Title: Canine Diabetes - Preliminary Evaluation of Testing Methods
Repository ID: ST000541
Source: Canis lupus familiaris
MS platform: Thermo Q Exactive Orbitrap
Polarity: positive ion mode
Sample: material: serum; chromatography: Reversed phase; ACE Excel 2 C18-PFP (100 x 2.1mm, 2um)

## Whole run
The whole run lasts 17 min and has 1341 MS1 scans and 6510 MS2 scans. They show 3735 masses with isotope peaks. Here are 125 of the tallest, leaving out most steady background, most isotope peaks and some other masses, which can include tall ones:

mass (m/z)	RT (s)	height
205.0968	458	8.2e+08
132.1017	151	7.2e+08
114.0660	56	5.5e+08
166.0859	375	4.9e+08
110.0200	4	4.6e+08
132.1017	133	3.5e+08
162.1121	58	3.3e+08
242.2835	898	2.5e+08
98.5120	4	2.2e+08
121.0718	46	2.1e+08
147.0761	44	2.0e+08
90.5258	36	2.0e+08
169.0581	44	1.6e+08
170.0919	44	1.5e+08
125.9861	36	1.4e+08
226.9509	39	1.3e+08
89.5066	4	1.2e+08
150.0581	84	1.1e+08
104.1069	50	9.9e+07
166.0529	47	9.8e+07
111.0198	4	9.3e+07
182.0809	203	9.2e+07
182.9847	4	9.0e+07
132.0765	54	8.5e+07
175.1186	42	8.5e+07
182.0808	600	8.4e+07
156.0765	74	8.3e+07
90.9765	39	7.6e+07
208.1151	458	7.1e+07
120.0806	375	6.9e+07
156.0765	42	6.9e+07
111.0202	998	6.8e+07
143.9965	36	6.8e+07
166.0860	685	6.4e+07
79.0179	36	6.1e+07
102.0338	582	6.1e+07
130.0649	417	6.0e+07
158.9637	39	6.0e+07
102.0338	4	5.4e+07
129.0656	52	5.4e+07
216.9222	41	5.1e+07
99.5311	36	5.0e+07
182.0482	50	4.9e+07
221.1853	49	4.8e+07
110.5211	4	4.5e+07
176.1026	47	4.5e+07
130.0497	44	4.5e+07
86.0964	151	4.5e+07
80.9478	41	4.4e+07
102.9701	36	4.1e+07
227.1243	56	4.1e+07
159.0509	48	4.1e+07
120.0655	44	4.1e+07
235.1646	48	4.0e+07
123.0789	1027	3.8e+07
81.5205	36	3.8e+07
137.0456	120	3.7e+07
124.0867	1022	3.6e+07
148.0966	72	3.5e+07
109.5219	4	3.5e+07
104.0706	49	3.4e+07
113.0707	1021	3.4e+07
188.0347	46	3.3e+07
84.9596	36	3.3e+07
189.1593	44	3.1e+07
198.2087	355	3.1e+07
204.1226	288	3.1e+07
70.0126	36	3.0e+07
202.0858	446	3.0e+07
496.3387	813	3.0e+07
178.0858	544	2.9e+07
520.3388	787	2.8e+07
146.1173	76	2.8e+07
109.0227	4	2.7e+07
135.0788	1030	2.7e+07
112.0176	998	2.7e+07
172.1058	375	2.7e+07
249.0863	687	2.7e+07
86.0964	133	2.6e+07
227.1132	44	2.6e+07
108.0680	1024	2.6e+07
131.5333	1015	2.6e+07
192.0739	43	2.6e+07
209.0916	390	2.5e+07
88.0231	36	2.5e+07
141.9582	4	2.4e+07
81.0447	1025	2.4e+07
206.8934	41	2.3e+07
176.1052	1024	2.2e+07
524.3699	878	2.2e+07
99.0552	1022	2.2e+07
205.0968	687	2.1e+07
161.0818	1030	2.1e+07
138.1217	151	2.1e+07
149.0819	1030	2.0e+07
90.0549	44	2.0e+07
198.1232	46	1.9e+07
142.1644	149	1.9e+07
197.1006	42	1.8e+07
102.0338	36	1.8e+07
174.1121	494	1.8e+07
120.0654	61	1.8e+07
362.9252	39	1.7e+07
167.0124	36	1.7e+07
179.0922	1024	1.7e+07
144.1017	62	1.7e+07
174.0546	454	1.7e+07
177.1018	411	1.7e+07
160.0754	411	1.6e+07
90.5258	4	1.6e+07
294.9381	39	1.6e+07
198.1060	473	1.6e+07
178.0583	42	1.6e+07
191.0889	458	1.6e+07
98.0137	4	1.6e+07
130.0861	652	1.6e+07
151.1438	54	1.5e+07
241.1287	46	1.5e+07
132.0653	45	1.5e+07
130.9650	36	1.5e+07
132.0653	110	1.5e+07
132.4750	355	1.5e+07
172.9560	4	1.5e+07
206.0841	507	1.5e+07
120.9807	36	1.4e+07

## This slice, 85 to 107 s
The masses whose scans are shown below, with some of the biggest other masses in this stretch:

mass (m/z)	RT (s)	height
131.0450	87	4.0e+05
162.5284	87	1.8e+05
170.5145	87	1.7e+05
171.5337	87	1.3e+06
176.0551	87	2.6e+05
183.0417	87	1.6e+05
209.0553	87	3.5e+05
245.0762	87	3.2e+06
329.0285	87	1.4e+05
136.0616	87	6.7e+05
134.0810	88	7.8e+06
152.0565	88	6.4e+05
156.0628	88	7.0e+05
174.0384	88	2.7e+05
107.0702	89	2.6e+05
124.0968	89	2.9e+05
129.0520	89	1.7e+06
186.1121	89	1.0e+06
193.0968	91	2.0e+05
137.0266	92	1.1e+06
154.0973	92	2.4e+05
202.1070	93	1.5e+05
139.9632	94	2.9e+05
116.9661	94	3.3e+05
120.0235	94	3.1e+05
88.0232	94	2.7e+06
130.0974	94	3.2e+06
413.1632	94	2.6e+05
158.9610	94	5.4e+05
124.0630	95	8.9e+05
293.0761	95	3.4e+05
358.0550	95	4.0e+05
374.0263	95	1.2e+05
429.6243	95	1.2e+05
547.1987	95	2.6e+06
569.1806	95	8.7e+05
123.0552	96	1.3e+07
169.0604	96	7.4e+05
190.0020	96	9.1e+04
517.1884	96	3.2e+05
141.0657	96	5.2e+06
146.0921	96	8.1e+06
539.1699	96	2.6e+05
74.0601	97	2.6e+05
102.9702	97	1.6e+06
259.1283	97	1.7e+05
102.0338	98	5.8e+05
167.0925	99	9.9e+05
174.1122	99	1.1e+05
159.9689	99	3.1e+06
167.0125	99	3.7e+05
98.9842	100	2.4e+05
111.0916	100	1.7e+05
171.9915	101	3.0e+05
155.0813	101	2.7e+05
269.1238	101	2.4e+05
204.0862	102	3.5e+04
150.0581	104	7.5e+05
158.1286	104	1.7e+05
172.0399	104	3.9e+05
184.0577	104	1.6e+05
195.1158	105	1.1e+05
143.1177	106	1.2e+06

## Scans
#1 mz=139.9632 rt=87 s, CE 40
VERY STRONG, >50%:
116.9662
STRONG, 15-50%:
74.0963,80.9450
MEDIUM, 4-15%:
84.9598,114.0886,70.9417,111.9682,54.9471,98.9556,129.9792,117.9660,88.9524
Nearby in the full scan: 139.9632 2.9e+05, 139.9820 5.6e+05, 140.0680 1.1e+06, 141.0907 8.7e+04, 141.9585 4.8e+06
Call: Reads as inorganic or metal-containing ion. The spectrum may be mixed.

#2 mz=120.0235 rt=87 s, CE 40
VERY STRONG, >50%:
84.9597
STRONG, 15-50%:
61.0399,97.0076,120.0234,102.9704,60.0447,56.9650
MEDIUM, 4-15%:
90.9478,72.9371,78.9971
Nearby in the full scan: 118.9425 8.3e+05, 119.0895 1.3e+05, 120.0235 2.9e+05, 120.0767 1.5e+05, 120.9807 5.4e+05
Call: Reads as inorganic or metal-containing ion.

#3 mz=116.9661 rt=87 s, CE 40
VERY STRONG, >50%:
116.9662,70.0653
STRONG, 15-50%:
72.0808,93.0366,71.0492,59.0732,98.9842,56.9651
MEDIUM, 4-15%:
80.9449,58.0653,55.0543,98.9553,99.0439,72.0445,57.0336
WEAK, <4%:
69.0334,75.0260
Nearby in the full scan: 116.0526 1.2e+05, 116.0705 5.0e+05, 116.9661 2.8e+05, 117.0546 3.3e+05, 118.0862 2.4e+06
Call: No annotation. The spectrum may be mixed.

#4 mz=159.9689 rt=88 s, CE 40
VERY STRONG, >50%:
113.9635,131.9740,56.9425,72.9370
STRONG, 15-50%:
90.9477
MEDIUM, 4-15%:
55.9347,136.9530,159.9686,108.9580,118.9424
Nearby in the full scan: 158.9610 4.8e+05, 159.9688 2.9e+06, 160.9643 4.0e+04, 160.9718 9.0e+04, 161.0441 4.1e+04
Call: Reads as inorganic or metal-containing ion.

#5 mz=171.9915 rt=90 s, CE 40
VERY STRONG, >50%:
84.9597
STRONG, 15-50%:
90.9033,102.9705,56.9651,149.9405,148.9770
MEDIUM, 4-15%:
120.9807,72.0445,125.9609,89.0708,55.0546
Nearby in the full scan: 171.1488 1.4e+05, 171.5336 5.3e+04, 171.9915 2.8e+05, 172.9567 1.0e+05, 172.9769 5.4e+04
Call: Reads as inorganic or metal-containing ion.

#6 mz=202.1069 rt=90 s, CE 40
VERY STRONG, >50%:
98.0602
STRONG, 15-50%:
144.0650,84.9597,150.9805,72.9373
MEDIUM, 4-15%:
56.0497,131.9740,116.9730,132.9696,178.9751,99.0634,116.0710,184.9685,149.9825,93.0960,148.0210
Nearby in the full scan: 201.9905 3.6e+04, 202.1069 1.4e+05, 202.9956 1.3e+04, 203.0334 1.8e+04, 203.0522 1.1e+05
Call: Composition C9H16NO4+; not identified further. Likely class: Carboxylic acids and derivatives.
Peak assignments:
- 56.0497 C3H6N+
- 98.0602 C5H8NO+
- 116.0710 C5H10NO2+
- 144.0650 C6H10NO3+

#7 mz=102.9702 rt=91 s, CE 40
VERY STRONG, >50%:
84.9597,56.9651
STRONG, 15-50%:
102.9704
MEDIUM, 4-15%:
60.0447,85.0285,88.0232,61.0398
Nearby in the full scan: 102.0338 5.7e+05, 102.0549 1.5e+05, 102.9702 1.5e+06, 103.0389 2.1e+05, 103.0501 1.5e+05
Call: Losses from the precursor: H2O to 84.9597, CH2O2 to 56.9651.

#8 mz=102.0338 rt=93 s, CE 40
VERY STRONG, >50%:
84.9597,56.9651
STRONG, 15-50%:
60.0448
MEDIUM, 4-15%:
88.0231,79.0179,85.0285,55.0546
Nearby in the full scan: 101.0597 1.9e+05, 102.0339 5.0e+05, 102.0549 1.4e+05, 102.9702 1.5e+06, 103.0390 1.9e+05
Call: Not annotated. The spectrum may be mixed.

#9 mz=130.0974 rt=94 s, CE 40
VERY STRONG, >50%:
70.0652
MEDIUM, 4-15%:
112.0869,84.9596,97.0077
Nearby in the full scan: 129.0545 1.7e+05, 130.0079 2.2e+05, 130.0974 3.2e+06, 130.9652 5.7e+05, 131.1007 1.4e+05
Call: Composition C5H12N3O+; not identified further.
Peak assignments:
- 70.0652 C4H8N+
- 112.0869 C5H10N3+

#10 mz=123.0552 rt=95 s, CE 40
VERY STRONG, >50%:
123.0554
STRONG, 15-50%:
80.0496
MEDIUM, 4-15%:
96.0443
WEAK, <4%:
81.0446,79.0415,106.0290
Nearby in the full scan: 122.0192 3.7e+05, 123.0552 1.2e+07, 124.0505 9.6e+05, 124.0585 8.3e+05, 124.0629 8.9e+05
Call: Composition C6H7N2O+; not identified further.
Peak assignments:
- 80.0496 C5H6N+
- 81.0446 C4H5N2+
- 96.0443 C5H6NO+
- 106.0290 C6H4NO+
- 123.0554 C6H7N2O+ (precursor)

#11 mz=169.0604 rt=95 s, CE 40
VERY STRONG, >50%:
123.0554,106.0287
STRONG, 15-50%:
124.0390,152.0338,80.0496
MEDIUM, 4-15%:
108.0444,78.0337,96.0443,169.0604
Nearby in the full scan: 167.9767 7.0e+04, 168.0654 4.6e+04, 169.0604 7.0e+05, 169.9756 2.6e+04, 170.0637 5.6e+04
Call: C7H9N2O3+; most likely C7H8N2O3 as [M+H]+. No structure assigned.
Peak assignments:
- 78.0337 C5H4N+
- 80.0496 C5H6N+
- 96.0443 C5H6NO+
- 106.0287 C6H4NO+
- 108.0444 C6H6NO+
- 123.0554 C6H7N2O+
- 124.0390 C6H6NO2+
- 152.0338 C7H6NO3+
- 169.0604 C7H9N2O3+ (precursor)

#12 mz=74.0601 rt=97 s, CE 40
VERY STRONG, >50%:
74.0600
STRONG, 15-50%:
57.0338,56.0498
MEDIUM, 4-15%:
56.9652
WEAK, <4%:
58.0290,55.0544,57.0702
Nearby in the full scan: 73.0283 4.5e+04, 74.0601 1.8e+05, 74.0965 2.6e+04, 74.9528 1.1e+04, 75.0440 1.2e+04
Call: C3H8NO+; most likely C3H7NO as [M+H]+. No structure assigned.
Ranked candidates for C3H7NO [M+H]+:
- 0.43 Aminoacetone, CC(=O)CN
- 0.04 Propanamide, CCC(N)=O
- 0.03 3-Aminopropanal, NCCC=O
- 0.50 not listed
Peak assignments:
- 56.0498 C3H6N+
- 57.0338 C3H5O+
- 58.0290 C2H4NO+
- 74.0600 C3H8NO+ (precursor)

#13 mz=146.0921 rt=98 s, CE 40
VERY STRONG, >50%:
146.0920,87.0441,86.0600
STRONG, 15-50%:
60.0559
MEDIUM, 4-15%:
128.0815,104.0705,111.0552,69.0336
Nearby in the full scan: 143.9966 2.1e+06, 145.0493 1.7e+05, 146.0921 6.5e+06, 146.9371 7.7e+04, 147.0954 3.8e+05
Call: Neutral formula C5H11N3O2 ([M+H]+); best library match 4-guanidinobutanoic acid, SMILES N=C(N)NCCCC(=O)O.
Peak assignments:
- 69.0336 C4H5O+
- 86.0600 C4H8NO+
- 87.0441 C4H7O2+
- 104.0705 C4H10NO2+
- 111.0552 C5H7N2O+
- 128.0815 C5H10N3O+
- 146.0920 C5H12N3O2+ (precursor)

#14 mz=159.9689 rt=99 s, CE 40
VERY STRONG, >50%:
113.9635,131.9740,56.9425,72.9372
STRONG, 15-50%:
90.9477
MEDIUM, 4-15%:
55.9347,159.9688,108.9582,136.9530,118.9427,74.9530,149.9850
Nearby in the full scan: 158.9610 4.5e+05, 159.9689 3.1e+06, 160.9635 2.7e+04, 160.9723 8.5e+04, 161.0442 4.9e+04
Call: Reads as inorganic or metal-containing ion.

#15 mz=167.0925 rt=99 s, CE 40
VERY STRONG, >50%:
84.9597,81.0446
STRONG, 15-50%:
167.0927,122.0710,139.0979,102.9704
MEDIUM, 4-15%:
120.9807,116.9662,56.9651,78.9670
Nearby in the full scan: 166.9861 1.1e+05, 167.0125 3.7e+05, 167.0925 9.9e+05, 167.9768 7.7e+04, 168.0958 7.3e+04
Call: Best ion formula, uncertain: C7H11N4O+.
Peak assignments:
- 81.0446 C4H5N2+
- 122.0710 C6H8N3+
- 139.0979 C6H11N4+
- 167.0927 C7H11N4O+ (precursor)

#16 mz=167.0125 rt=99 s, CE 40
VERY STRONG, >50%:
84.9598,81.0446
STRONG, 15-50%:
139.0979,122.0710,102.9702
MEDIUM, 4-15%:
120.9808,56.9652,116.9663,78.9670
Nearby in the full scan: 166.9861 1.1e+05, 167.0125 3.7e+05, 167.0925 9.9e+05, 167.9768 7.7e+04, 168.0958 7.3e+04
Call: Reads as inorganic or metal-containing ion. This scan alone may not settle the call. The spectrum may be mixed.

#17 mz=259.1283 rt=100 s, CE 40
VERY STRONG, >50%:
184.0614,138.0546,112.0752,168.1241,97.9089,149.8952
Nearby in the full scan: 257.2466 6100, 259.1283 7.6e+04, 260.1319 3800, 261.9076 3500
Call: Best ion formula, uncertain: C11H19N2O5+. This scan alone may not settle the call.

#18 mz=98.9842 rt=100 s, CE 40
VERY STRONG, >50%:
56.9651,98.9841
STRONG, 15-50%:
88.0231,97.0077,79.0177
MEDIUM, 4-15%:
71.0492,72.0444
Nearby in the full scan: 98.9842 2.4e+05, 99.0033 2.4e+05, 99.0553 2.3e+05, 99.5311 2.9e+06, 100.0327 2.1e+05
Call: No annotation. The spectrum may be mixed.

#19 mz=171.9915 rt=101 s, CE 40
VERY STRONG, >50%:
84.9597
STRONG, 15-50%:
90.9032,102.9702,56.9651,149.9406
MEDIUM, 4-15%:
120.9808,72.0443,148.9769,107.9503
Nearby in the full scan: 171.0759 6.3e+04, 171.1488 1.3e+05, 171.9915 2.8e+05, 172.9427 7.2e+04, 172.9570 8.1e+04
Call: Reads as inorganic or metal-containing ion.

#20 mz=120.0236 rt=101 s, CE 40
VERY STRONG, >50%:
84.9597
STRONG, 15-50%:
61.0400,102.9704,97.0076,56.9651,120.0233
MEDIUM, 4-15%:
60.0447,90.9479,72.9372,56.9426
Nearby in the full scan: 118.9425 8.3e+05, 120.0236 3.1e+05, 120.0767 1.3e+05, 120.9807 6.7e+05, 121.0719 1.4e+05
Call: Reads as inorganic or metal-containing ion.

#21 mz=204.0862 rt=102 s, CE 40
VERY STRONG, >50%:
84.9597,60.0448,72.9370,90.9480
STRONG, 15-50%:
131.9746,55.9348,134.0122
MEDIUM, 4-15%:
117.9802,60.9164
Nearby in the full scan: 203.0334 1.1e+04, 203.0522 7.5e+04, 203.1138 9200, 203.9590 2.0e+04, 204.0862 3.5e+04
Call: Best ion formula, uncertain: C8H14NO5+. Some main peaks are unassigned, so the spectrum may be mixed. The spectrum may be mixed.

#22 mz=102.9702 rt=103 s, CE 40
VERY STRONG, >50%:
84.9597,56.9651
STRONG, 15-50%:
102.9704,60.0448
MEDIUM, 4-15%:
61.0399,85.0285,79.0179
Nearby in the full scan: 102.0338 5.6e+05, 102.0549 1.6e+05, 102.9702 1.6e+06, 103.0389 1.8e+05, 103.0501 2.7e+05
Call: Likely calcium adduct ion: CaC2H2NNa+.

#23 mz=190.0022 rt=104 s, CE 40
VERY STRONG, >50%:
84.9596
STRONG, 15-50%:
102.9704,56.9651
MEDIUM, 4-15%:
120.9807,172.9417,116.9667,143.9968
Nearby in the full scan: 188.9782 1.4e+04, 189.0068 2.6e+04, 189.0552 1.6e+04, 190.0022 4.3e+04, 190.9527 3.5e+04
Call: Reads as inorganic or metal-containing ion.

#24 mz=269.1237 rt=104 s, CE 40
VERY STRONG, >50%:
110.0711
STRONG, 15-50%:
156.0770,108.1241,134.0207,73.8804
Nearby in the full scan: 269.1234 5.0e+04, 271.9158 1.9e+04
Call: Likely N-Acetyl-L-carnosine, CC(=O)NCCC(=O)NC(Cc1cnc[nH]1)C(=O)O or a close isomer (C11H16N4O4, [M+H]+). Likely class: Carboxylic acids and derivatives.
Ranked candidates for C11H16N4O4 [M+H]+:
- 0.49 N-Acetyl-L-carnosine, CC(=O)NCCC(=O)NC(Cc1cnc[nH]1)C(=O)O
- 0.07 Hydroxyprolyl-Histidine, O=C(O)C(Cc1cnc[nH]1)NC(=O)C1CC(O)CN1
- 0.06 Histidylhydroxyproline, NC(Cc1c[nH]cn1)C(=O)N1CC(O)CC1C(=O)O
- 0.38 not listed
Peak assignments:
- 110.0711 C5H8N3+
- 156.0770 C6H10N3O2+

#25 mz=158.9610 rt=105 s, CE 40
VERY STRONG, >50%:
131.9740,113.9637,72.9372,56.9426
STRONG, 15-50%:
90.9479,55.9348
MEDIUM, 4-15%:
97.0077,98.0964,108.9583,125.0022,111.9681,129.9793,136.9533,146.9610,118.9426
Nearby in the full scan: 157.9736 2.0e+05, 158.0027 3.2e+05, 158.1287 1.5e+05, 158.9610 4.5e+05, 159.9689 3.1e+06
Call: Reads as inorganic or metal-containing ion.

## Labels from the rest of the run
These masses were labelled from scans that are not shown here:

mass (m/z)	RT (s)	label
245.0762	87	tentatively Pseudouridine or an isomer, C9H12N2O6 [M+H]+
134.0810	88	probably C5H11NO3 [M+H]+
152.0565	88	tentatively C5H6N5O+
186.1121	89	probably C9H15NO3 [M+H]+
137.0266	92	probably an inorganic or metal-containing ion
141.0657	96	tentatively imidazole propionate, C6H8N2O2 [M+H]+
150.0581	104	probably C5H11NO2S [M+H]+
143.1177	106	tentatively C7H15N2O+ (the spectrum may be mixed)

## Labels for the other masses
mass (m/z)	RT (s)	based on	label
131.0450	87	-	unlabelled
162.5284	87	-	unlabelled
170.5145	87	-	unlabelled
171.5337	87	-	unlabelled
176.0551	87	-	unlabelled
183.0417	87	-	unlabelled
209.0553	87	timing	probably [M+H-2H2O]+ of the molecule that gives 245.0762 (tentatively Pseudouridine or an isomer)
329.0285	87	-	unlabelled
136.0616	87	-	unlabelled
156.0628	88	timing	probably [M+Na]+ of the molecule that gives 134.0810 (C5H11NO3)
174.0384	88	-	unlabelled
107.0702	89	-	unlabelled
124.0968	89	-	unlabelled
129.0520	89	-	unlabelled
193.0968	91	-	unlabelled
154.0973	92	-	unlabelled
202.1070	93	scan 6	C9H16NO4+
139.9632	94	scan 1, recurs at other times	probably an inorganic or metal-containing ion (perhaps background, or a peak's tail)
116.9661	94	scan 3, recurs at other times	unlabelled (perhaps background, or a peak's tail)
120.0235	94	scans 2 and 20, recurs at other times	probably an inorganic or metal-containing ion (perhaps background, or a peak's tail)
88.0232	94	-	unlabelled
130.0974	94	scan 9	C5H12N3O+
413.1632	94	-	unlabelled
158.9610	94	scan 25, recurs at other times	probably an inorganic or metal-containing ion (perhaps background, or a peak's tail)
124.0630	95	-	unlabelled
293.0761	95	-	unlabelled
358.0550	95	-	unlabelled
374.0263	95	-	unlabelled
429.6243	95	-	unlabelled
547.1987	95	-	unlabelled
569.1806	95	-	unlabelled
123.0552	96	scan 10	C6H7N2O+
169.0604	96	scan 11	probably C7H8N2O3 [M+H]+
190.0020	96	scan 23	probably an inorganic or metal-containing ion
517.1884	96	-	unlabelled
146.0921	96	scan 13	putatively 4-guanidinobutanoic acid, C5H11N3O2 [M+H]+
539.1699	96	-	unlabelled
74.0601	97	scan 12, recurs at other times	probably C3H7NO [M+H]+ (perhaps background, or a peak's tail)
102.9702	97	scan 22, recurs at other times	probably a calcium adduct ion (perhaps background, or a peak's tail)
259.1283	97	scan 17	tentatively C11H19N2O5+
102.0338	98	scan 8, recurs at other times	unlabelled (perhaps background, or a peak's tail)
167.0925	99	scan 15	tentatively C7H11N4O+
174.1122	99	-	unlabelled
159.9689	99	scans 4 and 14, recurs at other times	probably an inorganic or metal-containing ion (perhaps background, or a peak's tail)
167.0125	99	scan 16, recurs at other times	probably an inorganic or metal-containing ion (perhaps background, or a peak's tail)
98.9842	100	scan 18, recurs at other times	unlabelled (perhaps background, or a peak's tail)
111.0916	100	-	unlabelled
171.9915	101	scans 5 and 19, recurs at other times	probably an inorganic or metal-containing ion (perhaps background, or a peak's tail)
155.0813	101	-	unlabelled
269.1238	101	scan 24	likely N-Acetyl-L-carnosine or an isomer, C11H16N4O4 [M+H]+
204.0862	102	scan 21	tentatively C8H14NO5+ (the spectrum may be mixed)
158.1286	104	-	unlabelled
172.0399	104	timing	probably [M+Na]+ of the molecule that gives 150.0581 (C5H11NO2S)
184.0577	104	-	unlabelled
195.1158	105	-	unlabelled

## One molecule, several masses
- At 87 s, 2 masses probably come from one molecule, tentatively Pseudouridine or an isomer (C9H12N2O6): 245.0762 [M+H]+ and 209.0553 [M+H-2H2O]+.
- At 88 s, 2 masses probably come from one molecule, C5H11NO3: 134.0810 [M+H]+ and 156.0628 [M+Na]+.
- At 104 s, 2 masses probably come from one molecule, C5H11NO2S: 150.0581 [M+H]+ and 172.0399 [M+Na]+.